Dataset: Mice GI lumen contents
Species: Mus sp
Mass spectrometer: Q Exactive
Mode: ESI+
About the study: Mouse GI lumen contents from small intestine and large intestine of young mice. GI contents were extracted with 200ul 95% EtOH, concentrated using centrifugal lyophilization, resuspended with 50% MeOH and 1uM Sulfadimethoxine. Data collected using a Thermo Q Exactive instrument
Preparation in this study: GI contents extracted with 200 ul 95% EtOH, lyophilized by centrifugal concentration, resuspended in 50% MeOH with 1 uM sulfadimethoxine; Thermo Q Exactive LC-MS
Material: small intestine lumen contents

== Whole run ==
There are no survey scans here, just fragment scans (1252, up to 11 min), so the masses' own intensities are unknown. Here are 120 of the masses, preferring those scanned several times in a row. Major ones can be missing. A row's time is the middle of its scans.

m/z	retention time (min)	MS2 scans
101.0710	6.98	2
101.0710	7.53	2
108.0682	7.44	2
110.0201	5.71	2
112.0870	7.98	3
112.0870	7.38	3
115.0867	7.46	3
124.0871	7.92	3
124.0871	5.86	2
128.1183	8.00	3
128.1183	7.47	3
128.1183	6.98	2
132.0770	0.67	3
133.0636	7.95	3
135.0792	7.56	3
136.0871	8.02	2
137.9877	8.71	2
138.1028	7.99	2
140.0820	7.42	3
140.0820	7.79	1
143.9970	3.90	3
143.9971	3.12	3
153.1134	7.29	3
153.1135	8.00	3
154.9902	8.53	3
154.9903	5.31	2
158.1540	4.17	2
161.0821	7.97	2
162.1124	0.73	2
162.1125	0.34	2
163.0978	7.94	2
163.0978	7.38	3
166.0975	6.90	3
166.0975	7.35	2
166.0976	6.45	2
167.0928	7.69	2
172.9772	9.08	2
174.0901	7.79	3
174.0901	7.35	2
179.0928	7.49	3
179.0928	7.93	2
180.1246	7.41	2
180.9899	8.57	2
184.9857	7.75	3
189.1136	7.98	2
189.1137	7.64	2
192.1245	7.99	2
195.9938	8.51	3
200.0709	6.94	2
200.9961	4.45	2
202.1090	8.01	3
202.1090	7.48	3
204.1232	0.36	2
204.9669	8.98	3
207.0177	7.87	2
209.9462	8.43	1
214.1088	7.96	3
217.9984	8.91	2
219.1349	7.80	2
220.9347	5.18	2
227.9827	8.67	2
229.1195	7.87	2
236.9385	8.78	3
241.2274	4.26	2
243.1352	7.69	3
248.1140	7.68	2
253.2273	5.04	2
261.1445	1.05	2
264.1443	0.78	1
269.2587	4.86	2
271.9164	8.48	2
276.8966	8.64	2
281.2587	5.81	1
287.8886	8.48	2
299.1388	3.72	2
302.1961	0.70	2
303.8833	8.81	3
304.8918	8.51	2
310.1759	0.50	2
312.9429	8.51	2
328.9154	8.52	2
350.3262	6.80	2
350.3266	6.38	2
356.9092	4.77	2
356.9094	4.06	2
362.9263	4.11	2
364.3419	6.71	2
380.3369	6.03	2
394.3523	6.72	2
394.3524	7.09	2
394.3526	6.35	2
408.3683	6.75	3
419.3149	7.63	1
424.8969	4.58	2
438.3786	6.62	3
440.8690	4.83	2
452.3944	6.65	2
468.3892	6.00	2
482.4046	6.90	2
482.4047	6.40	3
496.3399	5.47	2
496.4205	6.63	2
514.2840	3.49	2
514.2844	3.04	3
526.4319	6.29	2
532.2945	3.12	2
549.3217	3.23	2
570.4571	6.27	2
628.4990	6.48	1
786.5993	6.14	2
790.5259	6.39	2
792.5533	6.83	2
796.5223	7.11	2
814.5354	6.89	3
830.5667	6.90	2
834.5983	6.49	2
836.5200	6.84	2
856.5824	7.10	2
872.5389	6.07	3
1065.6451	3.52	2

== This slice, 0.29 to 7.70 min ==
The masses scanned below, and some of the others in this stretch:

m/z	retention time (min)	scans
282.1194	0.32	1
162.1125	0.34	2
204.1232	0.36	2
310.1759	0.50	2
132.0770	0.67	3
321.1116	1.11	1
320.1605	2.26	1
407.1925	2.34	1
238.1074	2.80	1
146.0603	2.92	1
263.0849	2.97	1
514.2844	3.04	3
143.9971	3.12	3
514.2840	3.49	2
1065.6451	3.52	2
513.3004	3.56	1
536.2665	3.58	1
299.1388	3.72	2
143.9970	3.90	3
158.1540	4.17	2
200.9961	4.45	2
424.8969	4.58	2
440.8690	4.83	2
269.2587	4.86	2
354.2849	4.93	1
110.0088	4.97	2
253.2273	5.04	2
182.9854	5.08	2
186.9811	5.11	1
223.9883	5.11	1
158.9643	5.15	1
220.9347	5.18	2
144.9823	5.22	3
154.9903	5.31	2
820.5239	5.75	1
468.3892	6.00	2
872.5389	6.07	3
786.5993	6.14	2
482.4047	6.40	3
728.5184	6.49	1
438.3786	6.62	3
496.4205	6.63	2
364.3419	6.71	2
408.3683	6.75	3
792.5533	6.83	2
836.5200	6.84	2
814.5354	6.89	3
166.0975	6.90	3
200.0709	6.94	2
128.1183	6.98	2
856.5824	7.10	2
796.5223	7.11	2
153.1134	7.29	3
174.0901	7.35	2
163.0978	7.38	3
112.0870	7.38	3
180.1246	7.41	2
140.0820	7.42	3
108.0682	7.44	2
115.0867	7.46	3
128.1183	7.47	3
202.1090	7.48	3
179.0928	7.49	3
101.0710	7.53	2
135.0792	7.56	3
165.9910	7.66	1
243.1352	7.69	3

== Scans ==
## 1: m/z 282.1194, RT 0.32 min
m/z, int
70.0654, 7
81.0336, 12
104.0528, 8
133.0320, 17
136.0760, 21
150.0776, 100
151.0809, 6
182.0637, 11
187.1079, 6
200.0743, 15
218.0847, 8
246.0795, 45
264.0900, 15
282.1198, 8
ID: The ion is C11H16N5O4+.
Assigned peaks: 282.1198 = precursor | 187.1079 = C8H15N2O3+ (loss of C3HN3O) | 150.0776 = C6H8N5+ | 136.0760 = C8H10NO+ | 81.0336 = C5H5O+ | 70.0654 = C4H8N+

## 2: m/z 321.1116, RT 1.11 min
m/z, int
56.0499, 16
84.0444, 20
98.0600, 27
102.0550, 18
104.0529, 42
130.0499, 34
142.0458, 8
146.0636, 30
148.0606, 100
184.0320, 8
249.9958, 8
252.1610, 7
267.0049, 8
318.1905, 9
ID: Likely formula C12H20N2O6S ([M+H]+, ion C12H21N2O6S+). Likely class: Carboxylic acids and derivatives.
Chance of each structure for C12H20N2O6S [M+H]+: CSCCC(NC(C)=O)C(=O)NC(CCC(=O)O)C(=O)O (in silico), p=23% | none of these, p=77%
Assigned peaks: 148.0606 = C5H10NO4+ | 146.0636 = C6H12NOS+ | 130.0499 = C5H8NO3+ | 104.0529 = C4H10NS+ | 102.0550 = C4H8NO2+ | 98.0600 = C5H8NO+ | 84.0444 = C4H6NO+ | 56.0499 = C3H6N+

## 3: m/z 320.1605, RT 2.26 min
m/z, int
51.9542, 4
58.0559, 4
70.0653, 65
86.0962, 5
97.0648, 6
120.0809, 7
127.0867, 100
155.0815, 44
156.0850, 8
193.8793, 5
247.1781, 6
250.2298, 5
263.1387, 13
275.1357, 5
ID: The ion is C16H22N3O4+. Likely class: Polypeptides.
Assigned peaks: 263.1387 = C14H19N2O3+ (loss of C2H3NO) | 155.0815 = C7H11N2O2+ | 127.0867 = C6H11N2O+ | 120.0809 = C8H10N+ | 97.0648 = C6H9O+ | 86.0962 = C5H12N+ | 70.0653 = C4H8N+

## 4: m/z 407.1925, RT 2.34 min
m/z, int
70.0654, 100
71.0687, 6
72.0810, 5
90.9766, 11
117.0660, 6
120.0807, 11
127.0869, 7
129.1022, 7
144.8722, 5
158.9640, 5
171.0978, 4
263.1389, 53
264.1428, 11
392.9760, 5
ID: Likely formula C19H26N4O6 ([M+H]+, ion C19H27N4O6+). Likely class: Polypeptides.
Chance of each structure for C19H26N4O6 [M+H]+: NC(CO)C(=O)NCC(=O)N1CCCC1C(=O)NC(Cc1ccccc1)C(=O)O (in silico), p=15% | none of these, p=85%
Assigned peaks: 263.1389 = C14H19N2O3+ | 129.1022 = C6H13N2O+ | 127.0869 = C6H11N2O+ | 120.0807 = C8H10N+ | 117.0660 = C4H9N2O2+ | 72.0810 = C4H10N+ | 70.0654 = C4H8N+

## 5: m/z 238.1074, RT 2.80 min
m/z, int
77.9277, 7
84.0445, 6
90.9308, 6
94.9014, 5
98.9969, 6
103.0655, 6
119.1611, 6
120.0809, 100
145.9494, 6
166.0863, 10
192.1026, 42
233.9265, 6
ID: Likely formula C12H15NO4 ([M+H]+, ion C12H16NO4+). Likely class: Carboxylic acids and derivatives.
Chance of each structure for C12H15NO4 [M+H]+: N-lactoyl-phenylalanine, CC(O)C(=O)NC(Cc1ccccc1)C(=O)O, p=27% | none of these, p=73%
Assigned peaks: 192.1026 = C11H14NO2+ (loss of CH2O2) | 166.0863 = C9H12NO2+ (loss of C3H4O2) | 120.0809 = C8H10N+ | 84.0445 = C4H6NO+

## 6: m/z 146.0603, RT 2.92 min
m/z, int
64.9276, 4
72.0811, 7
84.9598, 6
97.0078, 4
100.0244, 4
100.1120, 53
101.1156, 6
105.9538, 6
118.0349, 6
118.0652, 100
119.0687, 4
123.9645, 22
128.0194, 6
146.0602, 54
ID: The ion is C9H8NO+. Likely class: Indoles and derivatives.
Assigned peaks: 146.0602 = precursor | 118.0652 = C8H8N+ (loss of CO)

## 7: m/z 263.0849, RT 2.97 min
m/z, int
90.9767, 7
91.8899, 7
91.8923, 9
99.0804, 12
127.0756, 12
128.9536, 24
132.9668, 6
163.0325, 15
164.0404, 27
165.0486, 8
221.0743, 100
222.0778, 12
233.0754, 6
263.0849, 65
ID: Likely formula C13H14N2O2S ([M+H]+, ion C13H15N2O2S+).
Assigned peaks: 263.0849 = precursor | 221.0743 = C11H13N2OS+ (loss of C2H2O) | 165.0486 = C8H9N2S+ (loss of C5H6O2) | 164.0404 = C8H8N2S+• | 163.0325 = C8H7N2S+ | 127.0756 = C7H11O2+ | 99.0804 = C6H11O+

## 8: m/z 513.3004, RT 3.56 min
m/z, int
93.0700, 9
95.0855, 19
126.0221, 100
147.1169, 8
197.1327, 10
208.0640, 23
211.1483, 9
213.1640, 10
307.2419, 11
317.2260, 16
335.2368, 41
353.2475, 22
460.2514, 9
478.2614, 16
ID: The ion is C26H45N2O6S+. This ion alone may not settle the call.
Assigned peaks: 478.2614 = C26H40NO5S+ (loss of H2O + NH3) | 460.2514 = C26H38NO4S+ (loss of 2 H2O + NH3) | 213.1640 = C16H21+ | 211.1483 = C16H19+ | 208.0640 = C7H14NO4S+ | 197.1327 = C15H17+ | 147.1169 = C11H15+ | 126.0221 = C2H8NO3S+ | 95.0855 = C7H11+ | 93.0700 = C7H9+

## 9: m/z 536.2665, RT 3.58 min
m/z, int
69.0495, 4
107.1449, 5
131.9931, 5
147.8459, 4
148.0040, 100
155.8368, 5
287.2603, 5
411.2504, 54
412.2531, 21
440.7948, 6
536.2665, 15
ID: The ion is C26H43NNaO7S+. Likely class: Steroids and steroid derivatives.
Chance of each structure for C26H43NO7S [M+Na]+: 7-oxo-taurodeoxycholate, CC(CCC(=O)NCCS(=O)(=O)O)C1CCC2C3C(=O)CC4CC(O)CCC4(C)C3CC(O)C12C, p=10% | none of these, p=90%
Assigned peaks: 536.2665 = precursor | 411.2504 = C24H36NaO4+ | 131.9931 = C3H2NO5+

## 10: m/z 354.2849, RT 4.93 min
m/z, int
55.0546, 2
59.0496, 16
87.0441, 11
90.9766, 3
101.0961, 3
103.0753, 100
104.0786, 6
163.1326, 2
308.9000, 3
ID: Likely formula C17H36O6 ([M+NH4]+, ion C17H40NO6+). Likely class: Organooxygen compounds.
Chance of each structure for C17H36O6 [M+NH4]+: CCCCOCCOCCOCOCCOCCOCCCC, p=42% | none of these, p=58%
Assigned peaks: 103.0753 = C5H11O2+ | 87.0441 = C4H7O2+ | 59.0496 = C3H7O+

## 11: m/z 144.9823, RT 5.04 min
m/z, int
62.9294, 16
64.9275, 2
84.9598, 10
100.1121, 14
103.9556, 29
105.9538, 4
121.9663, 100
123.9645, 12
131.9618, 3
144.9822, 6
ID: Likely inorganic or metal-containing ion.

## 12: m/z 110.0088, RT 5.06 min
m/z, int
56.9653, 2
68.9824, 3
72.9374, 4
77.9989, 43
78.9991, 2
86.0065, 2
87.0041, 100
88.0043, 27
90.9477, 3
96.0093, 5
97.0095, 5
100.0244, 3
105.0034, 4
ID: Probably not a sample metabolite as such: magnesium adduct ion, MgC3H4NO2+.

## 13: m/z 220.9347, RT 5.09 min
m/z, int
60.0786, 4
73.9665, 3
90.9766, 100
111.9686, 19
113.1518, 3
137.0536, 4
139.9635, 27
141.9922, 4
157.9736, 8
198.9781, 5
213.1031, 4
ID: Likely inorganic or metal-containing ion.

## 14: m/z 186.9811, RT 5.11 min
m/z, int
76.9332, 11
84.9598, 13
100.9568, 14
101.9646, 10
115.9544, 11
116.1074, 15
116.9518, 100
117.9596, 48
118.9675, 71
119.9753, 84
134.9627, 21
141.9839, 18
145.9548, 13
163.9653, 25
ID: Likely inorganic or metal-containing ion.

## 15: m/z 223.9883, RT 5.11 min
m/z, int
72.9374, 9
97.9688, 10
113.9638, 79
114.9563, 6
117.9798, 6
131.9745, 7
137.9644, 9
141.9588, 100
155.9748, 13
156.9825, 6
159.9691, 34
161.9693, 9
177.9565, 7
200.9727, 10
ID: Likely inorganic or metal-containing ion.

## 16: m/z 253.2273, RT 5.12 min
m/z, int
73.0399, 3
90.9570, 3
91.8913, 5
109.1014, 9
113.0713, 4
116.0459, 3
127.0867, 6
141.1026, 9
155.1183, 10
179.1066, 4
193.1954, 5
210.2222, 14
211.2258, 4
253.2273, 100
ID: The ion is C15H29N2O+. This scan alone may not settle the call.
Assigned peaks: 253.2273 = precursor | 210.2222 = C14H28N+ (loss of HNCO) | 193.1954 = C14H25+ (loss of CH4N2O) | 155.1183 = C8H15N2O+ (loss of C7H14) | 141.1026 = C7H13N2O+ | 127.0867 = C6H11N2O+ | 113.0713 = C5H9N2O+ | 109.1014 = C8H13+ | 73.0399 = C2H5N2O+

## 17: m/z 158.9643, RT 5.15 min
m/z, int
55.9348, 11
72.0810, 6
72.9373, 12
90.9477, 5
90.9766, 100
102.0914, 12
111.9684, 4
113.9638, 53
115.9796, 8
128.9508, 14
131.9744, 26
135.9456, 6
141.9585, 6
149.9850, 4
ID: Likely salt cluster ion.

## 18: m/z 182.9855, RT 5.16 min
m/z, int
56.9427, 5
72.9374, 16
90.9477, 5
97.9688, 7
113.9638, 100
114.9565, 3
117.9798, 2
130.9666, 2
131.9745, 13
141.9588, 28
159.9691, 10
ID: Likely inorganic or metal-containing ion.

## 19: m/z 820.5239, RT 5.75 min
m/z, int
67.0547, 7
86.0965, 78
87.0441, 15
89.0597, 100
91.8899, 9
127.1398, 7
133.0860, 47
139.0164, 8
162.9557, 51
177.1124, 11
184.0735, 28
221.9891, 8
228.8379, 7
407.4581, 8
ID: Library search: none. No confident formula. Fragments with one fitting formula: 133.0860 C6H13O3+, 89.0597 C4H9O2+, 87.0441 C4H7O2+, 86.0965 C5H12N+, 67.0547 C5H7+.

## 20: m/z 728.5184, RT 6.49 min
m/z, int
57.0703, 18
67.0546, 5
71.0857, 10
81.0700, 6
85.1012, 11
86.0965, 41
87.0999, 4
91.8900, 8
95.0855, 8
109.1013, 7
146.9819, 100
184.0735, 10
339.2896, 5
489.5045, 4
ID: Tentative composition C38H76NNaO8P+.
Assigned peaks: 489.5045 = C34H65O+ | 339.2896 = C21H39O3+ | 146.9819 = C2H5NaO4P+ | 109.1013 = C8H13+ | 95.0855 = C7H11+ | 86.0965 = C5H12N+ | 85.1012 = C6H13+ | 81.0700 = C6H9+ | 71.0857 = C5H11+ | 67.0546 = C5H7+ | 57.0703 = C4H9+

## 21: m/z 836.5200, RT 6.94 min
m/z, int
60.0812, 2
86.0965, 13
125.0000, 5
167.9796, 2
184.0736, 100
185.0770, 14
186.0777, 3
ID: The ion is best explained as C49H75NO8P+.
Assigned peaks: 184.0736 = C5H15NO4P+ | 125.0000 = C2H6O4P+ | 86.0965 = C5H12N+

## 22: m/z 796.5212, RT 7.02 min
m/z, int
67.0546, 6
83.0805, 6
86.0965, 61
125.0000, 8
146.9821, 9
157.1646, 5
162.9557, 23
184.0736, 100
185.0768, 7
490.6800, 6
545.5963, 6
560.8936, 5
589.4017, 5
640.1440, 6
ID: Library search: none. No confident formula. Fragments with one fitting formula: 86.0965 C5H12N+, 67.0546 C5H7+.

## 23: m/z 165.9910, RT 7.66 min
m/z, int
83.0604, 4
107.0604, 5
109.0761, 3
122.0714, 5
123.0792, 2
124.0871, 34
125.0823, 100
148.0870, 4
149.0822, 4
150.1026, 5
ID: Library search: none. No confident formula.

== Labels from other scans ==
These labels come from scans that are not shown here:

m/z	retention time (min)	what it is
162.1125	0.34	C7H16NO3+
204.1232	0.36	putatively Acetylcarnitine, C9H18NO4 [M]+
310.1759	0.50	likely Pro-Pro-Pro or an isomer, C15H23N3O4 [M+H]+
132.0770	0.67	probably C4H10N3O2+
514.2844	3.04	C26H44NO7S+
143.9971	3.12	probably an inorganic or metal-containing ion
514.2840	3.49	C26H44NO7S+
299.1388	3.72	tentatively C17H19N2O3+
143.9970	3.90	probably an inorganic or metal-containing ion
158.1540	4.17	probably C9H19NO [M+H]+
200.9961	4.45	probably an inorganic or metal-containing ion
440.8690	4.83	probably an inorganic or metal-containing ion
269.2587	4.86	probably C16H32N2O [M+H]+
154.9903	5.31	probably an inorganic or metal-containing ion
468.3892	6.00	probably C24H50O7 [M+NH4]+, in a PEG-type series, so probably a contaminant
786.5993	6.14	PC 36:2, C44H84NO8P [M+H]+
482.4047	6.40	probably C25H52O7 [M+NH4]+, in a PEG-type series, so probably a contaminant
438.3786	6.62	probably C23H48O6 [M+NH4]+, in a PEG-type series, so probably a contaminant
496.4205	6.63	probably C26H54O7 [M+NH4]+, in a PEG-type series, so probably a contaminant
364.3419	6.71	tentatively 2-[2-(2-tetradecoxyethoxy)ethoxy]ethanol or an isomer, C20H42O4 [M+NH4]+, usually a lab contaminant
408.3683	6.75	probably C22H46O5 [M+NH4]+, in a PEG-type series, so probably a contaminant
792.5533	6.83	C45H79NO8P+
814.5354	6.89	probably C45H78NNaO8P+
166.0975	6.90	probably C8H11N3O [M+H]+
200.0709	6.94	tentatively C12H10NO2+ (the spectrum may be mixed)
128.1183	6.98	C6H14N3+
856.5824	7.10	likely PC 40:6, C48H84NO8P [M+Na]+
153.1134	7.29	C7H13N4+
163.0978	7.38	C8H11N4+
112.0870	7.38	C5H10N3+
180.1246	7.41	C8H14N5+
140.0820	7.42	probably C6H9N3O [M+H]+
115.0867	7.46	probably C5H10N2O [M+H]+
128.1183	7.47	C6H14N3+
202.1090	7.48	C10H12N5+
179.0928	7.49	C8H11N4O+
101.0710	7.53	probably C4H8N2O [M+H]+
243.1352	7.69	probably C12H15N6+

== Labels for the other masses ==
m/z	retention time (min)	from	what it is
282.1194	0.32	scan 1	C11H16N5O4+
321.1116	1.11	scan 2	probably C12H20N2O6S [M+H]+
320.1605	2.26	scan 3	C16H22N3O4+
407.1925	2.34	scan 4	probably C19H26N4O6 [M+H]+
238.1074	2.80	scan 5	probably C12H15NO4 [M+H]+
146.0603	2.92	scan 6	C9H8NO+
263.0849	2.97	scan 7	probably C13H14N2O2S [M+H]+
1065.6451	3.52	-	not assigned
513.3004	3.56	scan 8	probably C26H45N2O6S+
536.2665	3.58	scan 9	C26H43NNaO7S+
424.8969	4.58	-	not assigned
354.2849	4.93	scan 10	probably C17H36O6 [M+NH4]+
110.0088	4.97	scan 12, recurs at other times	probably a magnesium adduct ion (perhaps background, or a peak's tail)
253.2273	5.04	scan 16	probably C15H29N2O+
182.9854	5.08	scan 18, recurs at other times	probably an inorganic or metal-containing ion (perhaps background, or a peak's tail)
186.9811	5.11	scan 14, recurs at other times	probably an inorganic or metal-containing ion (perhaps background, or a peak's tail)
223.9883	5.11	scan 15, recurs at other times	probably an inorganic or metal-containing ion (perhaps background, or a peak's tail)
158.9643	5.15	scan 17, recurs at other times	probably a salt cluster ion (perhaps background, or a peak's tail)
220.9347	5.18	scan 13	probably an inorganic or metal-containing ion
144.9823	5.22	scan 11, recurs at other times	probably an inorganic or metal-containing ion (perhaps background, or a peak's tail)
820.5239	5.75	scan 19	not assigned
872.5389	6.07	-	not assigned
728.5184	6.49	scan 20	tentatively C38H76NNaO8P+
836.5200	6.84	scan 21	C49H75NO8P+
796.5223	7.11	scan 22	not assigned
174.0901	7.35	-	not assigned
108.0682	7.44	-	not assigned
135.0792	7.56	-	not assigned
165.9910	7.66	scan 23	not assigned